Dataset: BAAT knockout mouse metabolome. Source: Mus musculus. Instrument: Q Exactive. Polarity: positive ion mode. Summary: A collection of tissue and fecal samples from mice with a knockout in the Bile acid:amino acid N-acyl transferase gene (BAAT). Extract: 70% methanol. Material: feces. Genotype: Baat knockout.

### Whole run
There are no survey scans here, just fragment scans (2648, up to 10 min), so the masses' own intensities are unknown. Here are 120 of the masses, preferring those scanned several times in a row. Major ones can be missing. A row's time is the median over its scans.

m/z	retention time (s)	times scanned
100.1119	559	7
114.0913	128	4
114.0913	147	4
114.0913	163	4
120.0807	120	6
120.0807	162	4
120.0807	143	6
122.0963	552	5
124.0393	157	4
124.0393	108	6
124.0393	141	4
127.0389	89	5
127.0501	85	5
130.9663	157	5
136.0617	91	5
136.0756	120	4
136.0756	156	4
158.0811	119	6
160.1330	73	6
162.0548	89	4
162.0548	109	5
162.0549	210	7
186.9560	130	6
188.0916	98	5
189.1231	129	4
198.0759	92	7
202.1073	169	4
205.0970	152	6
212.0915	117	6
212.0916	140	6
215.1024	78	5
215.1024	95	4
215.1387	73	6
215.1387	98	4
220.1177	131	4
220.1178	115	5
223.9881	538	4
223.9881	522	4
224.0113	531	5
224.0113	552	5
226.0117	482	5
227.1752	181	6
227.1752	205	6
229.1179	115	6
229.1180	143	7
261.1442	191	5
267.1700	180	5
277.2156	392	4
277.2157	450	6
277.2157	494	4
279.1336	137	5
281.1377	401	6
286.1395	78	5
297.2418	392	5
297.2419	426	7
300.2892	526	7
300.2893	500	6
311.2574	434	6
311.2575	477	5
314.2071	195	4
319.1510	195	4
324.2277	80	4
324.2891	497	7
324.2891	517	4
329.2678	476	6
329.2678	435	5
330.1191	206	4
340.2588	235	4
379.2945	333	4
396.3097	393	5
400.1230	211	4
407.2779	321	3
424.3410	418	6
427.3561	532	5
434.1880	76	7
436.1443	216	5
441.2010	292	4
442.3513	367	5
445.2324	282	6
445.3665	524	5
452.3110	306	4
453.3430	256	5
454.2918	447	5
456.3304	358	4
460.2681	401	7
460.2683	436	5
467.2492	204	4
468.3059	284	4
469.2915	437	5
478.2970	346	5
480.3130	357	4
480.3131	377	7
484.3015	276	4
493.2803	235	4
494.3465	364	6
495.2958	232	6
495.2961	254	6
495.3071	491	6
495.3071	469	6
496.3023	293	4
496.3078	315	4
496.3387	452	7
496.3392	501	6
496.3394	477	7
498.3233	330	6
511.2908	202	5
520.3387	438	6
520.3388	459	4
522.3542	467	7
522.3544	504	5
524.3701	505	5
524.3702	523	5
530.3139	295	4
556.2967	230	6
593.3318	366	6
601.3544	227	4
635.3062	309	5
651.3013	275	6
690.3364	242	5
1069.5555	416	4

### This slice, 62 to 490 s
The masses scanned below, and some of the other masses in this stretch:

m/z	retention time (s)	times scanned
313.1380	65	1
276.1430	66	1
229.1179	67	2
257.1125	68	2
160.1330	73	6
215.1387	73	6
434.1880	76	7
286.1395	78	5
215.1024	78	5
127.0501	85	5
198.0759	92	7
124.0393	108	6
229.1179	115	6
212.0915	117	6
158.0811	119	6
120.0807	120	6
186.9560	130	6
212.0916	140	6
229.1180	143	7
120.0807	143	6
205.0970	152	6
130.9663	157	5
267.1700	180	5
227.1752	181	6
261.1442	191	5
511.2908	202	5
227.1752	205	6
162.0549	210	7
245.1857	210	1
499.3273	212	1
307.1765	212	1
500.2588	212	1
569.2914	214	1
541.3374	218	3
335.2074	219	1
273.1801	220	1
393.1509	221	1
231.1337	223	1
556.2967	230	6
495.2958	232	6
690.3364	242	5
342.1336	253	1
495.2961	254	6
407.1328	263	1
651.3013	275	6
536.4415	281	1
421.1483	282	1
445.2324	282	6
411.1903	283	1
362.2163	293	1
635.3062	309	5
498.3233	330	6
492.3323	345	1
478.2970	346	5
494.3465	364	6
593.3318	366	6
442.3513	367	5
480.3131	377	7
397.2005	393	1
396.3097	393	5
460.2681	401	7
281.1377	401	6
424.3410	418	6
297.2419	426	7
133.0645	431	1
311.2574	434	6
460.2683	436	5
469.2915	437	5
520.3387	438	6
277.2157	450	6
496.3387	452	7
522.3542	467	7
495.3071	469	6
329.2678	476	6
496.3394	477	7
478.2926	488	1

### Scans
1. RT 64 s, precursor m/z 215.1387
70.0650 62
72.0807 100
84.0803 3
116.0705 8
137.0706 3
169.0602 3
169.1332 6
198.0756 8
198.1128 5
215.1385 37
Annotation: Ion C10H19N2O3+, likely [M+H]+ of C10H18N2O3; structure open. Likely class: Carboxylic acids and derivatives.
Assigned peaks: 215.1385 C10H19N2O3+ precursor; 198.1128 C10H16NO3+ (NH3 lost); 169.1332 C9H17N2O+ (CH2O2 lost); 116.0705 C5H10NO2+ (C5H9NO lost); 72.0807 C4H10N+; 70.0650 C4H8N+
Possible structures for C10H18N2O3 [M+H]+ (probability): 7% 1-[2-(propylamino)acetyl]pyrrolidine-2-carboxylic acid, CCCNCC(=O)N1CCCC1C(=O)O; 5% Valylproline, CC(C)C(N)C(=O)N1CCCC1C(=O)O; 4% 1-[2-(propan-2-ylamino)acetyl]pyrrolidine-2-carboxylic acid, CC(C)NCC(=O)N1CCCC1C(=O)O; 84% something else

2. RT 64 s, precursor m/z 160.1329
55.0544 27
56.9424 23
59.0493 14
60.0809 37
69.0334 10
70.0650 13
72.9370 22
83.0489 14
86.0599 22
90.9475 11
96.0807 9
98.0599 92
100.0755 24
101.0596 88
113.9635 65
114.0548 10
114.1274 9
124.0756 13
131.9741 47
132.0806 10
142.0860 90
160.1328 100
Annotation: Ion formula C8H18NO2+; adduct and structure open.
Assigned peaks: 160.1328 C8H18NO2+ precursor; 114.1274 C7H16N+ (CH2O2 lost); 101.0596 C5H9O2+ (C3H9N lost); 100.0755 C5H10NO+ (C3H8O lost); 98.0599 C5H8NO+; 96.0807 C6H10N+; 86.0599 C4H8NO+ (C4H10O lost); 83.0489 C5H7O+; 70.0650 C4H8N+ (C4H10O2 lost); 69.0334 C4H5O+; 60.0809 C3H10N+; 59.0493 C3H7O+; 55.0544 C4H7+

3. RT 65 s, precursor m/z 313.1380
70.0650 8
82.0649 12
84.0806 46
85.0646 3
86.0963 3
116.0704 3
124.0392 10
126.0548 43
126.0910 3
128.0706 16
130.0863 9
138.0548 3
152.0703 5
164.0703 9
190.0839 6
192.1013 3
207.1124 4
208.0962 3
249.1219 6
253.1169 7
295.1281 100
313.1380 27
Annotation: Ion C14H21N2O6+, likely [M+H]+ of C14H20N2O6; structure open.
Assigned peaks: 313.1380 C14H21N2O6+ precursor; 295.1281 C14H19N2O5+ (H2O lost); 253.1169 C12H17N2O4+ (C2H4O2 lost); 164.0703 C9H10NO2+; 152.0703 C8H10NO2+; 130.0863 C6H12NO2+; 128.0706 C6H10NO2+; 126.0548 C6H8NO2+; 124.0392 C6H6NO2+; 84.0806 C5H10N+; 82.0649 C5H8N+; 70.0650 C4H8N+

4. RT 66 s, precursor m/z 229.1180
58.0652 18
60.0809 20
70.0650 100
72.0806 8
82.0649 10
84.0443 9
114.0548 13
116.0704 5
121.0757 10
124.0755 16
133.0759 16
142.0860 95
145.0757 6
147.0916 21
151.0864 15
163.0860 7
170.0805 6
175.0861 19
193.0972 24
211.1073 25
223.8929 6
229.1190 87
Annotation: Ion C10H17N2O4+, likely [M+H]+ of C10H16N2O4; structure open.
Assigned peaks: 229.1190 C10H17N2O4+ precursor; 211.1073 C10H15N2O3+ (H2O lost); 193.0972 C10H13N2O2+ (2 H2O lost); 175.0861 C10H11N2O+ (3 H2O lost); 170.0805 C8H12NO3+ (C2H5NO lost); 163.0860 C9H11N2O+; 151.0864 C8H11N2O+ (C2H6O3 lost); 147.0916 C9H11N2+; 145.0757 C9H9N2+; 142.0860 C7H12NO2+ (C3H5NO2 lost); 133.0759 C8H9N2+; 124.0755 C7H10NO+; 121.0757 C7H9N2+; 116.0704 C5H10NO2+; 114.0548 C5H8NO2+; 84.0443 C4H6NO+; 82.0649 C5H8N+; 72.0806 C4H10N+; 70.0650 C4H8N+; 60.0809 C3H10N+; 58.0652 C3H8N+

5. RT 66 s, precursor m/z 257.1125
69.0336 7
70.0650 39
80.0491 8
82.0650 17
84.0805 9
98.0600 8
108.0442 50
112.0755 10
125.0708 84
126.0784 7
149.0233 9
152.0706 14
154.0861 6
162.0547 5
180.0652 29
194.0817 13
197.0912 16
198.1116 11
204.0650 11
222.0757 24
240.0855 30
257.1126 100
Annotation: Ion formula C11H17N2O5+; adduct and structure open.
Assigned peaks: 257.1126 C11H17N2O5+ precursor; 240.0855 C11H14NO5+ (NH3 lost); 222.0757 C11H12NO4+ (H2O + NH3 lost); 204.0650 C11H10NO3+ (2 H2O + NH3 lost); 198.1116 C10H16NO3+ (CHNO2 lost); 197.0912 C9H13N2O3+ (C2H4O2 lost); 194.0817 C10H12NO3+ (CH5NO2 lost); 180.0652 C9H10NO3+ (C2H7NO2 lost); 162.0547 C9H8NO2+; 154.0861 C8H12NO2+; 152.0706 C8H10NO2+; 149.0233 C8H5O3+; 125.0708 C6H9N2O+; 112.0755 C6H10NO+; 108.0442 C6H6NO+; 98.0600 C5H8NO+; 84.0805 C5H10N+; 82.0650 C5H8N+; 80.0491 C5H6N+; 70.0650 C4H8N+; 69.0336 C4H5O+
Possible structures for C11H16N2O5 [M+H]+ (probability): 42% 1-(beta-Ribofuranosyl)-1,4-dihydronicotinamide, NC(=O)C1=CN(C2OC(CO)C(O)C2O)C=CC1; 6% NC(=O)C1(C2OC(CO)C(O)C2O)C=CC=CN1; 3% O=C(NC1OC(CO)C(O)C1O)C1C=NC=CC1; 49% something else

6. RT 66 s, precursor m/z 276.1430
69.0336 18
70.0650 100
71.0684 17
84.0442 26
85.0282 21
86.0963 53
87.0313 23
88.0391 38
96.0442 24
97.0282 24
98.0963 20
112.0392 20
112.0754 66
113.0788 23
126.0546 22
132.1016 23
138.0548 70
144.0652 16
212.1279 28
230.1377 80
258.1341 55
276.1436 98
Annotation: Ion formula C12H22NO6+; adduct and structure open. Likely class: Carboxylic acids and derivatives.
Assigned peaks: 276.1436 C12H22NO6+ precursor; 258.1341 C12H20NO5+ (H2O lost); 230.1377 C11H20NO4+ (CH2O2 lost); 212.1279 C11H18NO3+ (CH2O2 + H2O lost); 144.0652 C6H10NO3+; 138.0548 C7H8NO2+; 132.1016 C6H14NO2+; 126.0546 C6H8NO2+; 112.0754 C6H10NO+; 112.0392 C5H6NO2+; 98.0963 C6H12N+; 97.0282 C5H5O2+; 96.0442 C5H6NO+; 88.0391 C3H6NO2+; 86.0963 C5H12N+; 85.0282 C4H5O2+; 84.0442 C4H6NO+; 70.0650 C4H8N+; 69.0336 C4H5O+

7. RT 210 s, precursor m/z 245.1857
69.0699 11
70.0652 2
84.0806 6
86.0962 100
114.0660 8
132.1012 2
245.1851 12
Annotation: Likely H-Leu-Ile-OH, CCC(C)C(NC(=O)C(N)CC(C)C)C(=O)O or a close isomer (C12H24N2O3, [M+H]+).
Assigned peaks: 245.1851 C12H25N2O3+ precursor; 86.0962 C5H12N+; 84.0806 C5H10N+; 69.0699 C5H9+
Possible structures for C12H24N2O3 [M+H]+ (probability): 10% H-Leu-Ile-OH, CCC(C)C(NC(=O)C(N)CC(C)C)C(=O)O; 5% Leucylleucine, CC(C)CC(N)C(=O)NC(CC(C)C)C(=O)O; 5% H-Ile-Leu-OH, CCC(C)C(N)C(=O)NC(CC(C)C)C(=O)O; 4% Isoleucylisoleucine, CCC(C)C(N)C(=O)NC(C(=O)O)C(C)CC; 76% something else

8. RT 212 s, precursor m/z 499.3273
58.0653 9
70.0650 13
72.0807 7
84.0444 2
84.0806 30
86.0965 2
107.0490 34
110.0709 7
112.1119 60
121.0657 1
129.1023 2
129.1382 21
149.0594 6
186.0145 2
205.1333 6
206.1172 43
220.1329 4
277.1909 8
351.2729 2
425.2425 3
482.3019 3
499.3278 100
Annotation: [M+H]+ of C28H42N4O4; a weak lead is O=C(CCc1ccccc1O)NCCCNCCCCNCCCNC(=O)CCc1ccccc1O or something close to it.
Assigned peaks: 499.3278 C28H43N4O4+ precursor; 482.3019 C28H40N3O4+ (NH3 lost); 425.2425 C25H33N2O4+ (C3H10N2 lost); 277.1909 C16H25N2O2+; 220.1329 C13H18NO2+; 206.1172 C12H16NO2+; 205.1333 C12H17N2O+; 149.0594 C9H9O2+; 129.1382 C7H17N2+; 112.1119 C7H14N+; 110.0709 C5H8N3+; 107.0490 C7H7O+; 84.0806 C5H10N+; 72.0807 C4H10N+; 70.0650 C4H8N+; 58.0653 C3H8N+
Possible structures for C28H42N4O4 [M+H]+ (probability): 17% O=C(CCc1ccccc1O)NCCCNCCCCNCCCNC(=O)CCc1ccccc1O; 7% NCCCNCCCCN(CCCNC(=O)CCc1ccc(O)cc1)C(=O)CCc1ccc(O)cc1 (in silico); 4% O=C(CCc1ccc(O)cc1)NCCCNCCCCNCCCNC(=O)CCc1ccc(O)cc1; 72% something else

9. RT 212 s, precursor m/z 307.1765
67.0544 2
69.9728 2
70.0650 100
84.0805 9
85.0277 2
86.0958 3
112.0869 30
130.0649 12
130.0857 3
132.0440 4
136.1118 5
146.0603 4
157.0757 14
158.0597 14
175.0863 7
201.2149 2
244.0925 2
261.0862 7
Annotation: Fragments with one fitting formula: 157.0757 C10H9N2+, 130.0649 C9H8N+, 112.0869 C5H10N3+, 84.0805 C5H10N+, 70.0650 C4H8N+. Commonly read as 70.0650 (proline immonium), though other structures fit. Tentative formulas, best first: C15H23N4O3+ 0.18.

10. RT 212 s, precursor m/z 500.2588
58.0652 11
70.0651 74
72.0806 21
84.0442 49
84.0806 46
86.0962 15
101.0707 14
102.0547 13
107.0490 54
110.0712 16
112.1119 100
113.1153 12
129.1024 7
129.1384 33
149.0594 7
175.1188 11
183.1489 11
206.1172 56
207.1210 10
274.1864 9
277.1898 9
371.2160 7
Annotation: Fragments with one fitting formula: 129.1384 C7H17N2+, 129.1024 C6H13N2O+, 112.1119 C7H14N+, 110.0712 C5H8N3+, 107.0490 C7H7O+, 102.0547 C4H8NO2+, 101.0707 C4H9N2O+, 86.0962 C5H12N+, 84.0806 C5H10N+, 84.0442 C4H6NO+, 72.0806 C4H10N+, 70.0651 C4H8N+, 58.0652 C3H8N+. Commonly read as 110.0712 (histidine immonium), 84.0806 (lysine or pipecolate immonium), 84.0442 (glutamate or glutamine fragment), though other structures fit. Tentative formulas, best first: C23H38N3O9+ 0.21.

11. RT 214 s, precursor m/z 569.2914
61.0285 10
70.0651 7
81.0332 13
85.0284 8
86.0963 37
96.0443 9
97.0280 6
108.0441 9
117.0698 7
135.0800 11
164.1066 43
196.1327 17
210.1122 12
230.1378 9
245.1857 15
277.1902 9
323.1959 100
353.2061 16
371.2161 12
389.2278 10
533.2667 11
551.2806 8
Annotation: Precursor loses C12H20O10 to 245.1857. Fragments with one fitting formula: 164.1066 C10H14NO+, 135.0800 C9H11O+, 117.0698 C9H9+, 108.0441 C6H6NO+, 97.0280 C5H5O2+, 96.0443 C5H6NO+, 86.0963 C5H12N+, 85.0284 C4H5O2+, 81.0332 C5H5O+, 70.0651 C4H8N+, 61.0285 C2H5O2+. Commonly read as 86.0963 (leucine or isoleucine immonium), though other structures fit.

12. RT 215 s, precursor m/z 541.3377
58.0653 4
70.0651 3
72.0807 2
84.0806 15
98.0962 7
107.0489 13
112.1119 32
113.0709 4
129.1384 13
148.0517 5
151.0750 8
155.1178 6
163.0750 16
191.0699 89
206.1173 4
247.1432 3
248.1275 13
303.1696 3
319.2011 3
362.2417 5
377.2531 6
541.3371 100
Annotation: Ion C30H45N4O5+, likely [M+H]+ of C30H44N4O5; structure open.
Assigned peaks: 541.3371 C30H45N4O5+ precursor; 377.2531 C20H33N4O3+; 248.1275 C14H18NO3+; 206.1173 C12H16NO2+; 191.0699 C11H11O3+; 163.0750 C10H11O2+; 155.1178 C8H15N2O+; 151.0750 C9H11O2+; 129.1384 C7H17N2+; 113.0709 C5H9N2O+; 112.1119 C7H14N+; 107.0489 C7H7O+; 98.0962 C6H12N+; 84.0806 C5H10N+; 58.0653 C3H8N+

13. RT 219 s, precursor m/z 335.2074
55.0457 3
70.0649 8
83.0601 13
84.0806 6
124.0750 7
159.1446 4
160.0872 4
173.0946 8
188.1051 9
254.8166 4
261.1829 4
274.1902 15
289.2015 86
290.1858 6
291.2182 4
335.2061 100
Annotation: Best formula C17H26N4O3 as [M+H]+; not identified further.
Assigned peaks: 335.2061 C17H27N4O3+ precursor; 291.2182 C16H27N4O+ (CO2 lost); 290.1858 C16H24N3O2+ (CH3NO lost); 289.2015 C16H25N4O+ (CH2O2 lost); 274.1902 C16H24N3O+ (CH3NO2 lost); 160.0872 C9H10N3+; 124.0750 C7H10NO+; 84.0806 C5H10N+; 83.0601 C4H7N2+; 70.0649 C4H8N+

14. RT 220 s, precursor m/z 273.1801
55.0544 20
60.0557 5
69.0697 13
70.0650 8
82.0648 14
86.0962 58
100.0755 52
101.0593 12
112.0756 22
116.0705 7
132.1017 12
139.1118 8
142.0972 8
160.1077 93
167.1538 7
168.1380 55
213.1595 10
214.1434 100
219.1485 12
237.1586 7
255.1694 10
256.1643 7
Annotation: Ion formula probably C13H25N2O4+.
Assigned peaks: 255.1694 C13H23N2O3+ (H2O lost); 237.1586 C13H21N2O2+ (2 H2O lost); 219.1485 C13H19N2O+ (3 H2O lost); 214.1434 C11H20NO3+ (C2H5NO lost); 213.1595 C11H21N2O2+ (C2H4O2 lost); 168.1380 C10H18NO+; 167.1538 C10H19N2+; 139.1118 C9H15O+; 132.1017 C6H14NO2+; 116.0705 C5H10NO2+; 112.0756 C6H10NO+; 101.0593 C5H9O2+; 100.0755 C5H10NO+; 86.0962 C5H12N+; 82.0648 C5H8N+; 70.0650 C4H8N+; 69.0697 C5H9+; 55.0544 C4H7+

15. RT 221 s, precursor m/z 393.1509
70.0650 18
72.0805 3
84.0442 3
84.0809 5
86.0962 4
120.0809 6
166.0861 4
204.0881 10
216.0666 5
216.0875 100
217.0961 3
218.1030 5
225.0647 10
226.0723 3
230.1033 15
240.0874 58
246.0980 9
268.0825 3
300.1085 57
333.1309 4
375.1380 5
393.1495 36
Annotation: Tentatively COC(=O)NC(C(=O)OC)C(O)Cc1c(C)nc2n(C)c3nc[nH]c3c(=O)n12 (C16H20N6O6, [M+H]+).
Assigned peaks: 393.1495 C16H21N6O6+ precursor; 333.1309 C14H17N6O4+ (C2H4O2 lost); 300.1085 C14H14N5O3+ (C2H7NO3 lost); 246.0980 C11H12N5O2+; 240.0874 C12H10N5O+; 230.1033 C11H12N5O+; 225.0647 C13H9N2O2+; 218.1030 C10H12N5O+; 216.0875 C10H10N5O+; 204.0881 C9H10N5O+; 120.0809 C8H10N+; 86.0962 C5H12N+; 84.0809 C5H10N+; 70.0650 C4H8N+
Possible structures for C16H20N6O6 [M+H]+ (probability): 67% COC(=O)NC(C(=O)OC)C(O)Cc1c(C)nc2n(C)c3nc[nH]c3c(=O)n12; 33% something else

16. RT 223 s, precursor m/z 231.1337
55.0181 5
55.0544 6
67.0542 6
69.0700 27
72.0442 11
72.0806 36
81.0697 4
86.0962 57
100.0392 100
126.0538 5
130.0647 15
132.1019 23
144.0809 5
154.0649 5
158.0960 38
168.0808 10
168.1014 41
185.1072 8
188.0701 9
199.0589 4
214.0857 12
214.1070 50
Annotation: Ion C10H19N2O4+, likely [M+H]+ of C10H18N2O4; structure open.
Assigned peaks: 214.1070 C10H16NO4+ (NH3 lost); 168.1014 C9H14NO2+ (CH5NO2 lost); 132.1019 C6H14NO2+ (C4H5NO2 lost); 130.0647 C9H8N+; 126.0538 C6H8NO2+; 100.0392 C4H6NO2+; 86.0962 C5H12N+; 72.0806 C4H10N+; 72.0442 C3H6NO+; 69.0700 C5H9+; 67.0542 C5H7+; 55.0544 C4H7+; 55.0181 C3H3O+
Possible structures for C10H18N2O4 [M+H]+ (probability): 9% CCC(C)C(NC(=O)CCC(N)=O)C(=O)O (in silico); 7% CC(C)CC(NC(=O)CCC(N)=O)C(=O)O (in silico); 84% something else

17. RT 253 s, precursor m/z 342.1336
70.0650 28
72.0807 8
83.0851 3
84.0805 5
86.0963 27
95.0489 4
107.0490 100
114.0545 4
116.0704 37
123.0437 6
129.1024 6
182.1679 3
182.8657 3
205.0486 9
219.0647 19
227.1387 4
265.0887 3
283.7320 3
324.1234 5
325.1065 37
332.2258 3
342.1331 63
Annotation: Ion formula probably C19H20NO5+.
Assigned peaks: 342.1331 C19H20NO5+ precursor; 325.1065 C19H17O5+ (NH3 lost); 324.1234 C19H18NO4+ (H2O lost); 219.0647 C12H11O4+; 205.0486 C11H9O4+; 123.0437 C7H7O2+; 116.0704 C5H10NO2+; 107.0490 C7H7O+; 86.0963 C5H12N+; 84.0805 C5H10N+; 72.0807 C4H10N+; 70.0650 C4H8N+

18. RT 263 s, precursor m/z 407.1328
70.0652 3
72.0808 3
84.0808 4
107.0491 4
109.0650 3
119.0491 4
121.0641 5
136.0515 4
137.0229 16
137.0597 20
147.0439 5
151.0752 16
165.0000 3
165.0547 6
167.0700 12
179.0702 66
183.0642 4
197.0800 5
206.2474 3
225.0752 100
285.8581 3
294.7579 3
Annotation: Ion formula probably C20H23O9+.
Assigned peaks: 225.0752 C11H13O5+; 197.0800 C10H13O4+; 179.0702 C10H11O3+; 167.0700 C9H11O3+; 165.0547 C9H9O3+; 151.0752 C9H11O2+; 147.0439 C9H7O2+; 137.0597 C8H9O2+; 137.0229 C7H5O3+; 121.0641 C8H9O+; 119.0491 C8H7O+

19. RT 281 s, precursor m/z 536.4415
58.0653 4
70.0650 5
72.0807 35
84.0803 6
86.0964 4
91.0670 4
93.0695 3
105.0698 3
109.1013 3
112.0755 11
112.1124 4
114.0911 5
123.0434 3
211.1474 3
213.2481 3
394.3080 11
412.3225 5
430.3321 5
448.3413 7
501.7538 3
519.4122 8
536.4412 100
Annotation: Ion C31H58N3O4+, likely [M+H]+ of C31H57N3O4; structure open.
Assigned peaks: 536.4412 C31H58N3O4+ precursor; 448.3413 C27H46NO4+ (C4H12N2 lost); 394.3080 C24H42O4+•; 211.1474 C16H19+; 123.0434 C7H7O2+; 114.0911 C6H12NO+; 112.1124 C7H14N+; 112.0755 C6H10NO+; 109.1013 C8H13+; 105.0698 C8H9+; 93.0695 C7H9+; 86.0964 C5H12N+; 84.0803 C5H10N+; 72.0807 C4H10N+; 70.0650 C4H8N+; 58.0653 C3H8N+
Possible structures for C31H57N3O4 [M+H]+ (probability): 10% CC(CCC(=O)NCCCNCCCCN)C1CCC2C3C(O)C(O)C4CC(O)CCC4(C)C3CCC12C (in silico); 4% CC(CCC(=O)NCCCNCCCCN)C1C(O)CC2C3C(O)CC4CC(O)CCC4(C)C3CCC21C (in silico); 4% Spermidine-CA, CC(CCC(=O)NCCCNCCCCN)C1CCC2C3C(O)CC4CC(O)CCC4(C)C3CC(O)C12C (in silico); 82% something else

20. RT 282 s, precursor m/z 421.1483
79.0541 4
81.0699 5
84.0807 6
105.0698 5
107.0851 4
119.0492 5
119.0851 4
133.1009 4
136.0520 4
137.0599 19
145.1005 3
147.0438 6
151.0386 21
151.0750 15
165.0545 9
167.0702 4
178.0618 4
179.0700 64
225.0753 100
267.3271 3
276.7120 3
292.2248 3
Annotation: Ion formula C21H25O9+; adduct and structure open.
Assigned peaks: 225.0753 C11H13O5+; 179.0700 C10H11O3+; 165.0545 C9H9O3+; 151.0750 C9H11O2+; 151.0386 C8H7O3+; 147.0438 C9H7O2+; 137.0599 C8H9O2+; 119.0851 C9H11+; 119.0492 C8H7O+; 107.0851 C8H11+; 105.0698 C8H9+; 81.0699 C6H9+

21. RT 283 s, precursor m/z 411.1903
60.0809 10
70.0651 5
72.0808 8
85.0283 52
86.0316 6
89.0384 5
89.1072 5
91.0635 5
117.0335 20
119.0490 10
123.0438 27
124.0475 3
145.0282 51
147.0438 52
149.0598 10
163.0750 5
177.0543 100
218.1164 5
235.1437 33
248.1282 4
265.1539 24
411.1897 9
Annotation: Ion C23H27N2O5+, likely [M+H]+ of C23H26N2O5; structure open.
Assigned peaks: 411.1897 C23H27N2O5+ precursor; 265.1539 C14H21N2O3+; 235.1437 C13H19N2O2+; 218.1164 C13H16NO2+; 177.0543 C10H9O3+; 163.0750 C10H11O2+; 149.0598 C9H9O2+; 147.0438 C9H7O2+; 145.0282 C9H5O2+; 123.0438 C7H7O2+; 119.0490 C8H7O+; 117.0335 C8H5O+; 89.1072 C4H13N2+; 89.0384 C7H5+; 85.0283 C4H5O2+; 72.0808 C4H10N+; 70.0651 C4H8N+; 60.0809 C3H10N+
Possible structures for C23H26N2O5 [M+H]+ (probability): 46% COc1cc(C=CC(=O)NCCCCNC(=O)C=Cc2ccc(O)cc2)ccc1O; 7% Coumaroyl feruloylputrescine, COc1cc(C=CC(=O)N(CCCCN)C(=O)C=Cc2ccc(O)cc2)ccc1O; 47% something else

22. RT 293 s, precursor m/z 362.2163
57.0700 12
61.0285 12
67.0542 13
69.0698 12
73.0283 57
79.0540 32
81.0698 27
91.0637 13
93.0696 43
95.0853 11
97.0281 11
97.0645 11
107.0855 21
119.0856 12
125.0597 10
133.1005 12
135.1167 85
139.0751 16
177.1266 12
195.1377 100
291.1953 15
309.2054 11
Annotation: Ion C17H32NO7+, likely [M+NH4]+ of C17H28O7; structure open.
Assigned peaks: 195.1377 C12H19O2+; 177.1266 C12H17O+; 139.0751 C8H11O2+; 135.1167 C10H15+; 133.1005 C10H13+; 125.0597 C7H9O2+; 119.0856 C9H11+; 107.0855 C8H11+; 97.0645 C6H9O+; 97.0281 C5H5O2+; 95.0853 C7H11+; 93.0696 C7H9+; 81.0698 C6H9+; 79.0540 C6H7+; 73.0283 C3H5O2+; 69.0698 C5H9+; 67.0542 C5H7+; 61.0285 C2H5O2+; 57.0700 C4H9+
Possible structures for C17H28O7 [M+NH4]+ (probability): 12% CCC=CCC1C(CC(=O)O)CCC1OC1OCC(O)C(O)C1O (in silico); 88% something else

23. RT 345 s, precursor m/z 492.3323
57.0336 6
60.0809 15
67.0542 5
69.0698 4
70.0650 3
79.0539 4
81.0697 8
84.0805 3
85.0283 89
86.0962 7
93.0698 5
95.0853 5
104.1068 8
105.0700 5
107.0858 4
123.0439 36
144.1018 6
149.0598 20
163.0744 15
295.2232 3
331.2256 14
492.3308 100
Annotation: Ion C28H46NO6+, likely [M+H]+ of C28H45NO6; structure open.
Assigned peaks: 492.3308 C28H46NO6+ precursor; 331.2256 C21H31O3+; 163.0744 C10H11O2+; 149.0598 C9H9O2+; 144.1018 C7H14NO2+; 123.0439 C7H7O2+; 105.0700 C8H9+; 104.1068 C5H14NO+; 95.0853 C7H11+; 93.0698 C7H9+; 86.0962 C5H12N+; 85.0283 C4H5O2+; 81.0697 C6H9+; 79.0539 C6H7+; 69.0698 C5H9+; 67.0542 C5H7+; 60.0809 C3H10N+; 57.0336 C3H5O+
Possible structures for C28H45NO6 [M+H]+ (probability): 18% C[N+](C)(C)CC(CC(=O)[O-])OC(=O)CCCCCC=CCCCCCCCc1cc(O)cc(O)c1 (in silico); 82% something else

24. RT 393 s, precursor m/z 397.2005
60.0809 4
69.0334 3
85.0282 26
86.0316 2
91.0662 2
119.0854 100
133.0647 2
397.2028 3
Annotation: Ion formula C24H29O5+; adduct and structure open.
Assigned peaks: 397.2028 C24H29O5+ precursor; 119.0854 C9H11+; 85.0282 C4H5O2+
Possible structures for C24H30O6 [M+H-H2O]+ (probability): 21% Dimethyldibenzylidene sorbitol, Cc1ccc(C2OC3COC(c4ccc(C)c(C)c4)OC3C(C(O)CO)O2)cc1C; 7% Cc1ccc(C)c(C2OC3COC(c4cc(C)ccc4C)OC3C(C(O)CO)O2)c1; 72% something else

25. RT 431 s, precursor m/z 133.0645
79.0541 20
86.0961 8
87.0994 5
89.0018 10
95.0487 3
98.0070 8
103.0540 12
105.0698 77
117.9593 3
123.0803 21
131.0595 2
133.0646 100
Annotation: 3,4-Dimethylbenzoic acid, C9H10O2, [M+H-H2O]+, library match (level 2). SMILES Cc1ccc(C(=O)O)cc1C.
Assigned peaks: 105.0698 C8H9+ (CO lost); 103.0540 C8H7+ (CH2O lost); 95.0487 C6H7O+ (C3H2 lost); 79.0541 C6H7+ (C3H2O lost)

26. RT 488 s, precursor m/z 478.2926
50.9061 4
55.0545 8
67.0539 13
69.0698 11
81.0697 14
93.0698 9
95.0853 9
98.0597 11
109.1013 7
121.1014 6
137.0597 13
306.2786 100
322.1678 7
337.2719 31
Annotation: LPE 18:2, C23H44NO7P, [M+H]+; lysophosphatidylethanolamine by its class-specific fragments.
Assigned peaks: 337.2719 C21H37O3+; 306.2786 C20H36NO+; 137.0597 C8H9O2+; 121.1014 C9H13+; 109.1013 C8H13+; 98.0597 C5H8NO+; 95.0853 C7H11+; 93.0698 C7H9+; 81.0697 C6H9+; 69.0698 C5H9+; 67.0539 C5H7+; 55.0545 C4H7+

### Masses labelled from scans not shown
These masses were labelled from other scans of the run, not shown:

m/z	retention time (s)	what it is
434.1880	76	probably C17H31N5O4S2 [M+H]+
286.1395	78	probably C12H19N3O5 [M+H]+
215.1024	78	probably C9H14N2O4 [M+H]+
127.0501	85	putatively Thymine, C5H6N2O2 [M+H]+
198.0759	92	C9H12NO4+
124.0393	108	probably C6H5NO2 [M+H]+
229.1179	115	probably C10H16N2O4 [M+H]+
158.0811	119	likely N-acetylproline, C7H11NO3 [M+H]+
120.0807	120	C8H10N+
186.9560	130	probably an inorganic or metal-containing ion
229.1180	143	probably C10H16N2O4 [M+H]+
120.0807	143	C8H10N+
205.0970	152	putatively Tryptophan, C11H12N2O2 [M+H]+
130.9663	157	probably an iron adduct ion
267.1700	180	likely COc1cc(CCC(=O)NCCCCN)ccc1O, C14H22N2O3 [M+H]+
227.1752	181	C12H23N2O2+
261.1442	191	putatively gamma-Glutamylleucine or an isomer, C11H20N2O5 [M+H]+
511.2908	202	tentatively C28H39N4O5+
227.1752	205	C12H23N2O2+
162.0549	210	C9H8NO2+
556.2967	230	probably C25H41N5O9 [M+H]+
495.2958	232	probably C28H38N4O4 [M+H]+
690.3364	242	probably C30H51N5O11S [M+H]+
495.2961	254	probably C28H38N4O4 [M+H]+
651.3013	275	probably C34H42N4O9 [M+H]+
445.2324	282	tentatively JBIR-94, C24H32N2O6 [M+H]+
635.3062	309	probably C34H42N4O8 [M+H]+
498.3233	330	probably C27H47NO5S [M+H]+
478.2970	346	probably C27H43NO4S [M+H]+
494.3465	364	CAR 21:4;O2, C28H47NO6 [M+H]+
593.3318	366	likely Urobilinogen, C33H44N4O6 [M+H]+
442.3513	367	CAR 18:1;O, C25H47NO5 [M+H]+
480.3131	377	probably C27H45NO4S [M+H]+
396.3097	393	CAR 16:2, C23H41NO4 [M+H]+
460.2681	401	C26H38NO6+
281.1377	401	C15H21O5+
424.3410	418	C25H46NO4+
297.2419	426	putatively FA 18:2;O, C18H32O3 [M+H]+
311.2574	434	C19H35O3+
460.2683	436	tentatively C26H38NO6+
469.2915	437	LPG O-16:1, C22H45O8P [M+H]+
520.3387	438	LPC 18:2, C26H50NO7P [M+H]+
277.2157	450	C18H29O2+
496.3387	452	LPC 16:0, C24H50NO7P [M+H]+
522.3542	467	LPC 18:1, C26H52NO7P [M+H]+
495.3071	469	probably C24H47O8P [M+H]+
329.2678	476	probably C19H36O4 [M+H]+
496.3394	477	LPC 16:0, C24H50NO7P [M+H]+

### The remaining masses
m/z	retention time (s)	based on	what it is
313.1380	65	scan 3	probably C14H20N2O6 [M+H]+
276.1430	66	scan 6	C12H22NO6+
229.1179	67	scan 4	probably C10H16N2O4 [M+H]+
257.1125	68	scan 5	C11H17N2O5+
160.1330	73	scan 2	C8H18NO2+
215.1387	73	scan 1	probably C10H18N2O3 [M+H]+
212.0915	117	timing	probably [M+H-NH3]+ of the molecule that gives 229.1179 (C10H16N2O4)
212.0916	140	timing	probably [M+H-NH3]+ of the molecule that gives 229.1180 (C10H16N2O4)
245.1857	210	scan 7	likely H-Leu-Ile-OH or an isomer, C12H24N2O3 [M+H]+
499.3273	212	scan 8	tentatively O=C(CCc1ccccc1O)NCCCNCCCCNCCCNC(=O)CCc1ccccc1O or an isomer, C28H42N4O4 [M+H]+
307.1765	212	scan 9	unknown
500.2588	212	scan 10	unknown
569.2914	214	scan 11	unknown
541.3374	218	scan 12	probably C30H44N4O5 [M+H]+
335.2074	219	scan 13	probably C17H26N4O3 [M+H]+
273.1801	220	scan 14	tentatively C13H25N2O4+
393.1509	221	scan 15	tentatively COC(=O)NC(C(=O)OC)C(O)Cc1c(C)nc2n(C)c3nc[nH]c3c(=O)n12, C16H20N6O6 [M+H]+
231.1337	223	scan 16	probably C10H18N2O4 [M+H]+
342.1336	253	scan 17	tentatively C19H20NO5+
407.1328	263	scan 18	tentatively C20H23O9+
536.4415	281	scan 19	probably C31H57N3O4 [M+H]+
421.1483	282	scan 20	C21H25O9+
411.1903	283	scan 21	probably C23H26N2O5 [M+H]+
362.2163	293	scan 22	probably C17H28O7 [M+NH4]+
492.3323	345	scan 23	probably C28H45NO6 [M+H]+
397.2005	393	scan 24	C24H29O5+
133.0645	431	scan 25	putatively 3,4-Dimethylbenzoic acid, C9H10O2 [M+H-H2O]+
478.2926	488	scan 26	LPE 18:2, C23H44NO7P [M+H]+

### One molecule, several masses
- At 115 s, 2 masses probably come from one molecule, C10H16N2O4: 229.1179 [M+H]+ and 212.0915 [M+H-NH3]+.
- At 143 s, 2 masses probably come from one molecule, C10H16N2O4: 229.1180 [M+H]+ and 212.0916 [M+H-NH3]+.